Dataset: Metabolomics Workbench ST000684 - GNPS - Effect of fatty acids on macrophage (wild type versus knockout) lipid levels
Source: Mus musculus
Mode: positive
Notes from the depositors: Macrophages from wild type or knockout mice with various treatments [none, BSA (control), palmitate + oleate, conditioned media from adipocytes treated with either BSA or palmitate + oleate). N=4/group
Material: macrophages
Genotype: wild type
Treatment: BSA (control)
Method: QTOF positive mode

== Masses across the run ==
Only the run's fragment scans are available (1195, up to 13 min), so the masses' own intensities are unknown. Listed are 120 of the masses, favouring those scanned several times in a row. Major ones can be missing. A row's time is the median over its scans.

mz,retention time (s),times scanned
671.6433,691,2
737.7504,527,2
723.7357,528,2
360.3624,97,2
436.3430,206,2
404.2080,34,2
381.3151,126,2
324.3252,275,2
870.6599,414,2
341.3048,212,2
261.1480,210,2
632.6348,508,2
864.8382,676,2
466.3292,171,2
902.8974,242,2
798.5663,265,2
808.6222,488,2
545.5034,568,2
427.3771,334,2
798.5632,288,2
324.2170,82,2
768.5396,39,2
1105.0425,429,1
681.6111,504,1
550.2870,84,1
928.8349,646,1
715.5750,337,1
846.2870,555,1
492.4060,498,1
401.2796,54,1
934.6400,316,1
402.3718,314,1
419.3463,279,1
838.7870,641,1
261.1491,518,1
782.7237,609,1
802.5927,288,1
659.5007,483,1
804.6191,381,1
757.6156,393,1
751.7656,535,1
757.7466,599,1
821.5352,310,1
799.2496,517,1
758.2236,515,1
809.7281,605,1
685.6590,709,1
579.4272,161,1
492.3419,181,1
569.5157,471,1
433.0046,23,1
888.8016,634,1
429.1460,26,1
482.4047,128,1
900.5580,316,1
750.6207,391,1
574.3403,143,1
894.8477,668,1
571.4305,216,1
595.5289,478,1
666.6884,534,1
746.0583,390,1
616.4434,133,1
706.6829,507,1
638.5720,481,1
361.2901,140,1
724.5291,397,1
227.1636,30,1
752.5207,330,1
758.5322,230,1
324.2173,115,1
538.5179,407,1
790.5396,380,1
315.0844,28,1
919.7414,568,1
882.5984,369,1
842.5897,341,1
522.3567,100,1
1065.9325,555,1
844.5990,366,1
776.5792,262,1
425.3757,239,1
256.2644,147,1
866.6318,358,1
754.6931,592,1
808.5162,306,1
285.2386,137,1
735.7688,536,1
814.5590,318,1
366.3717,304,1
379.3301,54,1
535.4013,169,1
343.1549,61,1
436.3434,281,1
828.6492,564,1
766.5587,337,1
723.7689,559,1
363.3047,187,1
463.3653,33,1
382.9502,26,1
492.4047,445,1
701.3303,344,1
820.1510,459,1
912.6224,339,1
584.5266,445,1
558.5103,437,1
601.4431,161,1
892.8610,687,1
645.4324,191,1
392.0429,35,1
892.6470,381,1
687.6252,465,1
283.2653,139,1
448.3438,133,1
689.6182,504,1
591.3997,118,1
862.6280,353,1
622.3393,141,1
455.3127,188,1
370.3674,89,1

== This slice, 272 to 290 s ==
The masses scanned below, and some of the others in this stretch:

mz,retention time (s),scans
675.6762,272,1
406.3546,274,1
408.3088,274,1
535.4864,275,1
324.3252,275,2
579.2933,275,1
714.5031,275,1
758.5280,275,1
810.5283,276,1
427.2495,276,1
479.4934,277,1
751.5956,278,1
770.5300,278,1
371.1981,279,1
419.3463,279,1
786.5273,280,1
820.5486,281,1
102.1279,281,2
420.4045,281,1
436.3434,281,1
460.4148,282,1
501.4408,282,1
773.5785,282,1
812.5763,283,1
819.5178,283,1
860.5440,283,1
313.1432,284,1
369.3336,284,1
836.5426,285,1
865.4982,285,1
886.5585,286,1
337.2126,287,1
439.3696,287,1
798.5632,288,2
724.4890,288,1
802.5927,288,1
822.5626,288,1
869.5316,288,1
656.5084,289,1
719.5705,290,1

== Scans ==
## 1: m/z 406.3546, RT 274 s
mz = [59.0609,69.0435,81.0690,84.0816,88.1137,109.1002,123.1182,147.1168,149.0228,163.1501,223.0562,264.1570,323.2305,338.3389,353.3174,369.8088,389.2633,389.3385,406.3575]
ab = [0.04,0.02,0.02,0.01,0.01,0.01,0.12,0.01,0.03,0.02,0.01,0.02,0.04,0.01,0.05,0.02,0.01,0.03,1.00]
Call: Small ions: 147.1168 C11H15+, 84.0816 C5H10N+, 59.0609 C2H7N2+.

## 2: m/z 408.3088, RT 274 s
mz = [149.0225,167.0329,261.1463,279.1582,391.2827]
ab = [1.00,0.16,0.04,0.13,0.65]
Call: C24H42NO4+; most likely C24H38O4 as [M+NH4]+. No structure assigned. Estimated probability 0.87. Likely class: Benzene and substituted derivatives.
Assigned peaks:
- 149.0225 C8H5O3+
- 167.0329 C8H7O4+
- 279.1582 C16H23O4+
- 391.2827 C24H39O4+

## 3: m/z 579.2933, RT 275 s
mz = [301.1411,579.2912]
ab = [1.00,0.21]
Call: Best ion formula, uncertain: C32H44NaO8+. Estimated probability 0.84.
Assigned peaks:
- 301.1411 C16H22NaO4+
- 579.2912 C32H44NaO8+ precursor

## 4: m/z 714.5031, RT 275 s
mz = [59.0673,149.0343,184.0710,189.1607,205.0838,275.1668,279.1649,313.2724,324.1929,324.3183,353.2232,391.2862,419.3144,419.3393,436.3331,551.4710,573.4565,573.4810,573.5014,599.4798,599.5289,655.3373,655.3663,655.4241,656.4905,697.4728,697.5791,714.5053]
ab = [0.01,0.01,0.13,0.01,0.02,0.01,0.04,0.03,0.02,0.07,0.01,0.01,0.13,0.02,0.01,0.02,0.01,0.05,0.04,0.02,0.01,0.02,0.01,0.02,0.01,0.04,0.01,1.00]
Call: Best ion formula, uncertain: C37H74NNaO8P+. This ion alone may not settle the call. Estimated probability 0.68.
Assigned peaks:
- 149.0343 C3H11NaO3P+
- 313.2724 C19H37O3+
- 391.2862 C24H39O4+
- 419.3144 C24H44NaO4+
- 573.5014 C34H70O4P+
- 697.4728 C37H71NaO8P+
- 714.5053 C37H74NNaO8P+ precursor

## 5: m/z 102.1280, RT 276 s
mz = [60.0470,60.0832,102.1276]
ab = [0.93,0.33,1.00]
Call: Best ion formula, uncertain: C6H16N+.

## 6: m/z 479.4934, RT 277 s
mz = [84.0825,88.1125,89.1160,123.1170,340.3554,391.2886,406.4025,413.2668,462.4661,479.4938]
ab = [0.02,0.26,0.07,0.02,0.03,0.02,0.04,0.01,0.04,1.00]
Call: C31H63N2O+; most likely C31H62N2O as [M+H]+. No structure assigned. Estimated probability 0.92. Likely class: Fatty Acyls.
Assigned peaks:
- 88.1125 C5H14N+
- 123.1170 C9H15+
- 340.3554 C22H46NO+
- 406.4025 C27H52NO+
- 462.4661 C31H60NO+
- 479.4938 C31H63N2O+ precursor
Possible structures for C31H62N2O [M+H]+ (probability):
- CCCCCCCCCCCCCCCCCCCCCC(=O)NC1CC(C)(C)NC(C)(C)C1 (in silico) 22%
- something else 78%

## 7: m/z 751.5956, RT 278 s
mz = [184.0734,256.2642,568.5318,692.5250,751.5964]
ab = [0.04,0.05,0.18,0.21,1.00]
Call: A weak lead: SM 35:0;O4, C40H83N2O8P, [M+H]+. Estimated probability 0.57.
Assigned peaks:
- 184.0734 C5H15NO4P+
- 256.2642 C16H34NO+
- 568.5318 C35H70NO4+
- 692.5250 C37H75NO8P+
- 751.5964 C40H84N2O8P+ precursor

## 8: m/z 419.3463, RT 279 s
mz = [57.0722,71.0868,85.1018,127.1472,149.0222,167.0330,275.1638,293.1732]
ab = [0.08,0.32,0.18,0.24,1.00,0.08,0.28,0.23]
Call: Small ions: 127.1472 C9H19+, 85.1018 C6H13+.

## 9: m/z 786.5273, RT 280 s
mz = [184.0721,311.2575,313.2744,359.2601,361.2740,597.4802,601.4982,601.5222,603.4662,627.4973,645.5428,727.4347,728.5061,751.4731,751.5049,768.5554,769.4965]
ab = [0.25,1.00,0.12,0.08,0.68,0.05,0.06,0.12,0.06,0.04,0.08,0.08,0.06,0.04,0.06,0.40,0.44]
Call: The ion is C42H77NO10P+. Estimated probability 0.98. Likely class: Glycerophospholipids.
Assigned peaks:
- 184.0721 C5H15NO4P+
- 311.2575 C19H35O3+
- 313.2744 C19H37O3+
- 359.2601 C23H35O3+
- 361.2740 C23H37O3+
- 601.5222 C39H69O4+
- 645.5428 C41H73O5+
- 769.4965 C42H74O10P+

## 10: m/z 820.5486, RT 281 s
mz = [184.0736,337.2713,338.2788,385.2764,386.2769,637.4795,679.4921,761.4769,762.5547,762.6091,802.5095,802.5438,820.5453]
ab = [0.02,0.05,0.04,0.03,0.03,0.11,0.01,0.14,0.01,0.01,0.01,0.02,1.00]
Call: C44H80NNaO9P+; most likely C44H80NO9P as [M+Na]+. No structure assigned. This scan alone may not settle the call. Estimated probability 0.87.
Assigned peaks:
- 386.2769 C19H42NNaO3P+
- 761.4769 C41H71NaO9P+
- 820.5453 C44H80NNaO9P+ precursor

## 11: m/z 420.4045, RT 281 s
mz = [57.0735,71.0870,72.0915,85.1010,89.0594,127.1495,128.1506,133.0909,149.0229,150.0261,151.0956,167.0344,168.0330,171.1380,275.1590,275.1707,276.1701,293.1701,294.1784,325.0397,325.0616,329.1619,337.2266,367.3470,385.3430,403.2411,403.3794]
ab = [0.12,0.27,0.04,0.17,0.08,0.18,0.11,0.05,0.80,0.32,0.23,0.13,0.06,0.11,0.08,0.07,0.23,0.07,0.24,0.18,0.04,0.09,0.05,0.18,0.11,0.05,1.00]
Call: C24H54NO4+; most likely C24H50O4 as [M+NH4]+. No structure assigned.

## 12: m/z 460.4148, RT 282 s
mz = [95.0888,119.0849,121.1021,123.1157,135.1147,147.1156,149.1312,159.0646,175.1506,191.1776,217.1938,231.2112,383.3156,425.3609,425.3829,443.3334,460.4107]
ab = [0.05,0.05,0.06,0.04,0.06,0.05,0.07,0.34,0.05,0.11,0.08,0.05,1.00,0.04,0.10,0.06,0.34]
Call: The ion is C30H54NO2+. This scan alone may not settle the call.

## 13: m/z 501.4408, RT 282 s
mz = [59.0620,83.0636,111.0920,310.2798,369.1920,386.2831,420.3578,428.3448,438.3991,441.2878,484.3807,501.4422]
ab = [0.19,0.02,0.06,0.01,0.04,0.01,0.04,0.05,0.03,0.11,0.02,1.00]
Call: Best ion formula, uncertain: C32H57N2O2+. This ion alone may not settle the call.

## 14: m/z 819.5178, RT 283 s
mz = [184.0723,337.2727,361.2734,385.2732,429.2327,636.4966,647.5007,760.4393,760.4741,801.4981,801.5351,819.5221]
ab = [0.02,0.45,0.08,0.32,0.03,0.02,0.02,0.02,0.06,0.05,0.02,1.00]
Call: Best ion formula, uncertain: C46H76O10P+.
Assigned peaks:
- 337.2727 C21H37O3+
- 361.2734 C23H37O3+
- 819.5221 C46H76O10P+ precursor

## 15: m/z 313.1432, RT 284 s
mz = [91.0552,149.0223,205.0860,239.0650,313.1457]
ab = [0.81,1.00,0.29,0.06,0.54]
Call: Likely Benzyl butyl phthalate, CCCCOC(=O)c1ccccc1C(=O)OCc1ccccc1 or a close isomer (C19H20O4, [M+H]+). Estimated probability 0.81. Likely class: Benzene and substituted derivatives.
Assigned peaks:
- 91.0552 C7H7+
- 149.0223 C8H5O3+
- 205.0860 C12H13O3+
- 313.1457 C19H21O4+ precursor
Possible structures for C19H20O4 [M+H]+ (probability):
- Benzyl butyl phthalate, CCCCOC(=O)c1ccccc1C(=O)OCc1ccccc1 45%
- something else 55%

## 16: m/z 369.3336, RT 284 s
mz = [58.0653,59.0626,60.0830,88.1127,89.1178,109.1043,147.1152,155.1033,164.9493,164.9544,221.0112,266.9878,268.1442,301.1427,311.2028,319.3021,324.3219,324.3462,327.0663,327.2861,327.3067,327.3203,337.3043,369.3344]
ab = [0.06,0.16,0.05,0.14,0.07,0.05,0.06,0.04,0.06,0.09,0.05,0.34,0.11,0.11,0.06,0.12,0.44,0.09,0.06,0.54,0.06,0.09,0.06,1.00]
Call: Neutral losses: C3H6 to 327.2861. Small ions: 88.1127 C5H14N+, 58.0653 C3H8N+.

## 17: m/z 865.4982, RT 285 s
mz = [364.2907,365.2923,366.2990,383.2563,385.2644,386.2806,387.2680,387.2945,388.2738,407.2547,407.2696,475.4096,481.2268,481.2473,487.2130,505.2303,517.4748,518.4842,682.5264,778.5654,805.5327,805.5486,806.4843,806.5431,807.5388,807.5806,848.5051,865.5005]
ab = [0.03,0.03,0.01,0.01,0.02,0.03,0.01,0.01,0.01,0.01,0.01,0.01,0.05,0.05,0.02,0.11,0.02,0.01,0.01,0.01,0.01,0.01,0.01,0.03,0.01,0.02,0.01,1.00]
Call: Best ion formula, uncertain: C48H75NaO10P+. Estimated probability 0.67.
Assigned peaks:
- 505.2303 C25H39NaO7P+
- 865.5005 C48H75NaO10P+ precursor

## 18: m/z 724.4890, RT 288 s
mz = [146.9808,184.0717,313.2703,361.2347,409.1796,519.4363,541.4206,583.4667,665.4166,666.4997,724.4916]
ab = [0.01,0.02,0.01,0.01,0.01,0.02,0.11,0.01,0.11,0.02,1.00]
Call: The ion is C38H72NNaO8P+. Estimated probability 0.99. Likely class: Glycerophospholipids.
Assigned peaks:
- 146.9808 C2H5NaO4P+
- 361.2347 C20H34NaO4+
- 583.4667 C36H64NaO4+
- 665.4166 C35H63NaO8P+
- 724.4916 C38H72NNaO8P+ precursor

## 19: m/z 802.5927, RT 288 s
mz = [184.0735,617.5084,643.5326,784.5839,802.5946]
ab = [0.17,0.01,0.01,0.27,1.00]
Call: Best ion formula, uncertain: C44H85NO9P+. Estimated probability 0.63.
Assigned peaks:
- 184.0735 C5H15NO4P+
- 643.5326 C41H71O5+
- 784.5839 C44H83NO8P+
- 802.5946 C44H85NO9P+ precursor

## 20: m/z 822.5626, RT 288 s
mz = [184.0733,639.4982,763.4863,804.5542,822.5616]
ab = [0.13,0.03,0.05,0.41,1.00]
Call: Probably PC 38:6;O, C46H80NO9P, as [M+H]+. Estimated probability 0.83.
Assigned peaks:
- 184.0733 C5H15NO4P+
- 763.4863 C43H72O9P+
- 804.5542 C46H79NO8P+
- 822.5616 C46H81NO9P+ precursor

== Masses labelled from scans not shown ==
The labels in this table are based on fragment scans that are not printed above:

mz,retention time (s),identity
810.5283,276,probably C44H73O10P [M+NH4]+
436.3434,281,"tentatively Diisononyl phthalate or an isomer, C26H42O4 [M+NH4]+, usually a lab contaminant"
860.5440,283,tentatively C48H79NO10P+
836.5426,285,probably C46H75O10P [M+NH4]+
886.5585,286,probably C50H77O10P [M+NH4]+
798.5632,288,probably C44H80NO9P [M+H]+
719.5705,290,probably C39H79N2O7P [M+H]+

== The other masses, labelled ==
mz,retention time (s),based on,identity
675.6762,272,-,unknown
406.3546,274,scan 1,unknown
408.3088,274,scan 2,probably C24H38O4 [M+NH4]+
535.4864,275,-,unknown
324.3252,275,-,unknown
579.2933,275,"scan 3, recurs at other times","tentatively C32H44NaO8+ (perhaps background, or a peak's tail)"
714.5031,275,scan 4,tentatively C37H74NNaO8P+
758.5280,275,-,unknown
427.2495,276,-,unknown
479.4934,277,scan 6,probably C31H62N2O [M+H]+
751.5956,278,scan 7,"tentatively SM 35:0;O4, C40H83N2O8P [M+H]+"
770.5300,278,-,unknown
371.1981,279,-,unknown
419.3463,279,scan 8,unknown
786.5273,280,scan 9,C42H77NO10P+
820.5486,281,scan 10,probably C44H80NO9P [M+Na]+
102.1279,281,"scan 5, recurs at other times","tentatively C6H16N+ (perhaps background, or a peak's tail)"
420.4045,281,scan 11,probably C24H50O4 [M+NH4]+
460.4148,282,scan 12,probably C30H54NO2+
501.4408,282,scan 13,tentatively C32H57N2O2+
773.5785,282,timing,probably [M+Na]+ of the molecule that gives 751.5956 (tentatively SM 35:0;O4)
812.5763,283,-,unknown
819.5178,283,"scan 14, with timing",probably [M+H]+ of the molecule that gives 836.5426 (C46H75O10P)
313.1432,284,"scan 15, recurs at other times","likely Benzyl butyl phthalate or an isomer, C19H20O4 [M+H]+, usually a lab contaminant (perhaps background, or a peak's tail)"
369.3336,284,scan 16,unknown
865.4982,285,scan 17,tentatively C48H75NaO10P+
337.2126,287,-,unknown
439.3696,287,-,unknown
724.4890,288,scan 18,C38H72NNaO8P+
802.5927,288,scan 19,tentatively C44H85NO9P+
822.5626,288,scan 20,"likely PC 38:6;O, C46H80NO9P [M+H]+"
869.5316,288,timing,probably [M+H]+ of the molecule that gives 886.5585 (C50H77O10P)
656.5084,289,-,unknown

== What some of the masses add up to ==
- At 278 s, 2 masses probably come from one molecule, tentatively SM 35:0;O4 (C40H83N2O8P): 751.5956 [M+H]+ and 773.5785 [M+Na]+.
- At 285 s, 2 masses probably come from one molecule, C46H75O10P: 836.5426 [M+NH4]+ and 819.5178 [M+H]+.
- At 286 s, 2 masses probably come from one molecule, C50H77O10P: 886.5585 [M+NH4]+ and 869.5316 [M+H]+.